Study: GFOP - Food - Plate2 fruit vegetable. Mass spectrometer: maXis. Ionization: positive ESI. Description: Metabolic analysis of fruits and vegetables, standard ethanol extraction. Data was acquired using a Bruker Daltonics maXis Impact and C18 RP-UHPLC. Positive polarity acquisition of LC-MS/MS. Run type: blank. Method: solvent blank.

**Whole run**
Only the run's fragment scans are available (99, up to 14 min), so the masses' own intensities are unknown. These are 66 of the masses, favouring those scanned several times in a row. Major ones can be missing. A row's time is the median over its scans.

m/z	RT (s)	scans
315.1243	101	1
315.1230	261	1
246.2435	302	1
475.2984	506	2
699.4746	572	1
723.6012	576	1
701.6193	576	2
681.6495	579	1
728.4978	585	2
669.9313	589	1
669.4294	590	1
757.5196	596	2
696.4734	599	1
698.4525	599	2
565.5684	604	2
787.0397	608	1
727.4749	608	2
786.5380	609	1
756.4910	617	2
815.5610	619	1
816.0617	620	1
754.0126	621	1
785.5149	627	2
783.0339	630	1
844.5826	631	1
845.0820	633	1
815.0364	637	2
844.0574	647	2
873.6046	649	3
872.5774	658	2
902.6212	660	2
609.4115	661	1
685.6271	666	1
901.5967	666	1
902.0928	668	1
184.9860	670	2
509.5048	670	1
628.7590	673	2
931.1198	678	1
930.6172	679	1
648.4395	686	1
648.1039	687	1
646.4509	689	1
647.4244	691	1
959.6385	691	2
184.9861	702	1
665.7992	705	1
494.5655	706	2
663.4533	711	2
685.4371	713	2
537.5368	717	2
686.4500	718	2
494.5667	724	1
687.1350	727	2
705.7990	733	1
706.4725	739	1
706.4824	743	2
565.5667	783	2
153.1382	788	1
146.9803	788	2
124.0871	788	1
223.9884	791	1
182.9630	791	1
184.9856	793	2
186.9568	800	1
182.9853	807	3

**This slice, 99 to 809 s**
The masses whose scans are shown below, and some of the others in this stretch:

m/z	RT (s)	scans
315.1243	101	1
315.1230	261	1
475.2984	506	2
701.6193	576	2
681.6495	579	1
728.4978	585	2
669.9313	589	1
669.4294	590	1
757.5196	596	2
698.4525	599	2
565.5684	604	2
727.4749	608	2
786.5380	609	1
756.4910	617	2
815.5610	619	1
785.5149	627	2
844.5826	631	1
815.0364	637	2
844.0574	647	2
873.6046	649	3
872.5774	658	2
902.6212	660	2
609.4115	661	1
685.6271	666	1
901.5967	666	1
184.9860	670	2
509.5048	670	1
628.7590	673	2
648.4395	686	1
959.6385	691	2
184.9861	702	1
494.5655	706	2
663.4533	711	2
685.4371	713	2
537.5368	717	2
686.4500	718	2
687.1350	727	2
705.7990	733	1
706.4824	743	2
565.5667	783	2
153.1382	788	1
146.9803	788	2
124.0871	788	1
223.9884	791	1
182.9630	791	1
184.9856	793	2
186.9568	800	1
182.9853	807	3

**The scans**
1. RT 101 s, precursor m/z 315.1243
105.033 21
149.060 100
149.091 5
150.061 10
[M+H]+ of C18H18O5; probably Diethylene glycol dibenzoate, O=C(OCCOCCOC(=O)c1ccccc1)c1ccccc1 or a near isomer.
Possible structures for C18H18O5 [M+H]+ (probability):
  Diethylene glycol dibenzoate, O=C(OCCOCCOC(=O)c1ccccc1)c1ccccc1 (0.42)
  something else (0.58)
Peaks:
  105.033: C7H5O+
  149.060: C9H9O2+

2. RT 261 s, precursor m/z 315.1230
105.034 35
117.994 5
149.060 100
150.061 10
[M+H]+ of C18H18O5; probably Diethylene glycol dibenzoate, O=C(OCCOCCOC(=O)c1ccccc1)c1ccccc1 or a near isomer.
Possible structures for C18H18O5 [M+H]+ (probability):
  Diethylene glycol dibenzoate, O=C(OCCOCCOC(=O)c1ccccc1)c1ccccc1 (0.42)
  something else (0.58)
Peaks:
  105.034: C7H5O+
  149.060: C9H9O2+

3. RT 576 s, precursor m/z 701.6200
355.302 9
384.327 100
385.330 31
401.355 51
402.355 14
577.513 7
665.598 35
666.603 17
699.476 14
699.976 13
Best ion formula, uncertain: C44H81N2O4+.
Possible structures for C44H80N2O4 [M+H]+ (probability):
  CCCCCCC(O)CCCCCCCCCCC(=O)NCc1cccc(CNC(=O)CCCCCCCCCCC(O)CCCCCC)c1 (0.28)
  CCCCCCC(O)CCCCCCCCCCC(=O)NCc1ccc(CNC(=O)CCCCCCCCCCC(O)CCCCCC)cc1 (0.17)
  CCCCCCCC(O)CCCCCCCCCC(=O)NCc1cccc(CNC(=O)CCCCCCCCCC(O)CCCCCCC)c1 (0.03)
  something else (0.52)
Peaks:
  384.327: C26H42NO+
  401.355: C26H45N2O+
  665.598: C44H77N2O2+ (loss of 2 H2O)

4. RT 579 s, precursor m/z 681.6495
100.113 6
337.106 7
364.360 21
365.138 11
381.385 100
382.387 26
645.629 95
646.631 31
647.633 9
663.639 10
Precursor loses 2 H2O to 645.629.

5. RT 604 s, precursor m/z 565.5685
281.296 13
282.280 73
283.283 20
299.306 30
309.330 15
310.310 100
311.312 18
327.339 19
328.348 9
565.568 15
[M+H]+ of C36H72N2O2; a weak lead is N-[2-(hexadecanoylamino)ethyl]octadecanamide, CCCCCCCCCCCCCCCCCC(=O)NCCNC(=O)CCCCCCCCCCCCCCC or something close to it. Likely class: Fatty Acyls.
Possible structures for C36H72N2O2 [M+H]+ (probability):
  N-[2-(hexadecanoylamino)ethyl]octadecanamide, CCCCCCCCCCCCCCCCCC(=O)NCCNC(=O)CCCCCCCCCCCCCCC (0.43)
  something else (0.57)
Peaks:
  281.296: C18H37N2+
  282.280: C18H36NO+
  299.306: C18H39N2O+
  310.310: C20H40NO+
  327.339: C20H43N2O+
  565.568: precursor

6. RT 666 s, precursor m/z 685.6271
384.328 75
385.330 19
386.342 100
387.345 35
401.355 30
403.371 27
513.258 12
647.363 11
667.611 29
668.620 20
Best ion formula, uncertain: C44H81N2O3+.
Possible structures for C44H80N2O3 [M+H]+ (probability):
  CCCCCCCCCCCCCCCCCC(=O)NCc1cccc(CNC(=O)CCCCCCCCCCC(O)CCCCCC)c1 (0.26)
  something else (0.74)
Peaks:
  384.328: C26H42NO+
  386.342: C26H44NO+
  403.371: C26H47N2O+
  667.611: C44H79N2O2+ (loss of H2O)
  668.620: C44H80N2O2+•

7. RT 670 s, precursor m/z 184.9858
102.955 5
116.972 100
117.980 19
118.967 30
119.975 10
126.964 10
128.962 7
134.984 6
Likely inorganic or metal-containing ion.

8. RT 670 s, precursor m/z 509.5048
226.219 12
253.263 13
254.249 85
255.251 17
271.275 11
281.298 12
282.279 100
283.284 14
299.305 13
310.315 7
[M+H]+ of C32H64N2O2; a weak lead is N-[2-(tetradecanoylamino)ethyl]hexadecanamide, CCCCCCCCCCCCCCCC(=O)NCCNC(=O)CCCCCCCCCCCCC or something close to it. Likely class: Fatty Acyls.
Peaks:
  253.263: C16H33N2+
  254.249: C16H32NO+
  271.275: C16H35N2O+
  282.279: C18H36NO+
  299.305: C18H39N2O+

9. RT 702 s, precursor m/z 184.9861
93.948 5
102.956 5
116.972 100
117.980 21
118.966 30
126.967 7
Likely inorganic or metal-containing ion.

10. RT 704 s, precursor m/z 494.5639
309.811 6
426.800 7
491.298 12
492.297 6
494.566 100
Likely inorganic or metal-containing ion. This scan alone may not settle the call.

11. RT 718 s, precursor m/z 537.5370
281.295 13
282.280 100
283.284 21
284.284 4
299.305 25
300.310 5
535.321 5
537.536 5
[M+H]+ of C34H68N2O2; a weak lead is N-[2-(hexadecanoylamino)ethyl]hexadecanamide, CCCCCCCCCCCCCCCC(=O)NCCNC(=O)CCCCCCCCCCCCCCC or something close to it. Likely class: Fatty Acyls.
Peaks:
  281.295: C18H37N2+
  282.280: C18H36NO+
  299.305: C18H39N2O+
  537.536: precursor

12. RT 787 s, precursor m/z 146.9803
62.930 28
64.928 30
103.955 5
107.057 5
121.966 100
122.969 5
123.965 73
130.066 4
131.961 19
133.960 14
Likely inorganic or metal-containing ion.

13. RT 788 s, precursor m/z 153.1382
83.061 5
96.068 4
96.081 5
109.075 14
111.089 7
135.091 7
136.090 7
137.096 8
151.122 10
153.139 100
Unknown.

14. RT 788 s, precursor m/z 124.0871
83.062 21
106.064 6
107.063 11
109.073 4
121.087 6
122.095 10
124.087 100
Ion formula C6H10N3+; adduct and structure open. This scan alone may not settle the call.

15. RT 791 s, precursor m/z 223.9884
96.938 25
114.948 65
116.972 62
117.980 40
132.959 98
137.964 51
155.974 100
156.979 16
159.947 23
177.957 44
Likely inorganic or metal-containing ion.

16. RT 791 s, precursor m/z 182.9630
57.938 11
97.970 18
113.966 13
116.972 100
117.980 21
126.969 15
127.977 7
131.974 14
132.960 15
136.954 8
Likely inorganic or metal-containing ion.

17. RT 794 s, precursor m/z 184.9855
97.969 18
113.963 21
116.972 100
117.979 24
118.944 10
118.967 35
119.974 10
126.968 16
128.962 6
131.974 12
Likely inorganic or metal-containing ion.

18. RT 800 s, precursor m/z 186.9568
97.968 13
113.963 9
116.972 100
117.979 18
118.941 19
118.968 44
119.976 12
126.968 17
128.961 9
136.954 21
Likely inorganic or metal-containing ion.

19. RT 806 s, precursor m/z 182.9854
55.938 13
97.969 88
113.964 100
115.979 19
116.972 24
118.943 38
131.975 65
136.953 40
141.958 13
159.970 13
Likely inorganic or metal-containing ion.

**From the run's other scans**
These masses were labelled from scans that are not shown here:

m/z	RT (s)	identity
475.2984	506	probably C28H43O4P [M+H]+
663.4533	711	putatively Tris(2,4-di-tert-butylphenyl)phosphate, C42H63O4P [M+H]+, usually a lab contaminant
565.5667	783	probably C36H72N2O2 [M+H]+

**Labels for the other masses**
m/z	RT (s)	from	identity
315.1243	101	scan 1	likely Diethylene glycol dibenzoate or an isomer, C18H18O5 [M+H]+, usually a lab contaminant
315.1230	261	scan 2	likely Diethylene glycol dibenzoate or an isomer, C18H18O5 [M+H]+, usually a lab contaminant
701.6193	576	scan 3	tentatively C44H81N2O4+
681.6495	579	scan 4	unknown
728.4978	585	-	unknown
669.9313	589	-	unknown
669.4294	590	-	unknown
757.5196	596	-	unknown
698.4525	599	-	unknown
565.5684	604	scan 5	tentatively N-[2-(hexadecanoylamino)ethyl]octadecanamide or an isomer, C36H72N2O2 [M+H]+, usually a lab contaminant
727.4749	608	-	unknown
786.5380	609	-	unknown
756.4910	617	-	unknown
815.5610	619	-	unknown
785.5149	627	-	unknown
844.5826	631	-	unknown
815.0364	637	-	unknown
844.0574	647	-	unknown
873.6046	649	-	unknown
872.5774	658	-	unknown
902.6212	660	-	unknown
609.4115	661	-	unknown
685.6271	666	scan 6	tentatively C44H81N2O3+
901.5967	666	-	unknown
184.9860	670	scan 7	probably an inorganic or metal-containing ion
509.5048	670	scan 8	tentatively N-[2-(tetradecanoylamino)ethyl]hexadecanamide or an isomer, C32H64N2O2 [M+H]+, usually a lab contaminant
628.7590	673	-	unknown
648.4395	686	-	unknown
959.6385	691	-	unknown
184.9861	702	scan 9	probably an inorganic or metal-containing ion
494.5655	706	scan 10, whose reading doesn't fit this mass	unknown
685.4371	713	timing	probably [M+Na]+ of the molecule that gives 663.4533 (putatively Tris(2,4-di-tert-butylphenyl)phosphate), usually a lab contaminant
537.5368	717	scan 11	tentatively N-[2-(hexadecanoylamino)ethyl]hexadecanamide or an isomer, C34H68N2O2 [M+H]+, usually a lab contaminant
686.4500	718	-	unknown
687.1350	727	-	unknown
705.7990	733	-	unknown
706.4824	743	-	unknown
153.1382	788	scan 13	unknown
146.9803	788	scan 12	probably an inorganic or metal-containing ion
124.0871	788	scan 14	probably C6H10N3+
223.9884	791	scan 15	probably an inorganic or metal-containing ion
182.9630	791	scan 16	probably an inorganic or metal-containing ion
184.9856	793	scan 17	probably an inorganic or metal-containing ion
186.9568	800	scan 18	probably an inorganic or metal-containing ion
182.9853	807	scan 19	probably an inorganic or metal-containing ion

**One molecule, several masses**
- At 711 s, 2 masses probably come from one molecule, putatively Tris(2,4-di-tert-butylphenyl)phosphate (C42H63O4P), usually a lab contaminant: 663.4533 [M+H]+ and 685.4371 [M+Na]+.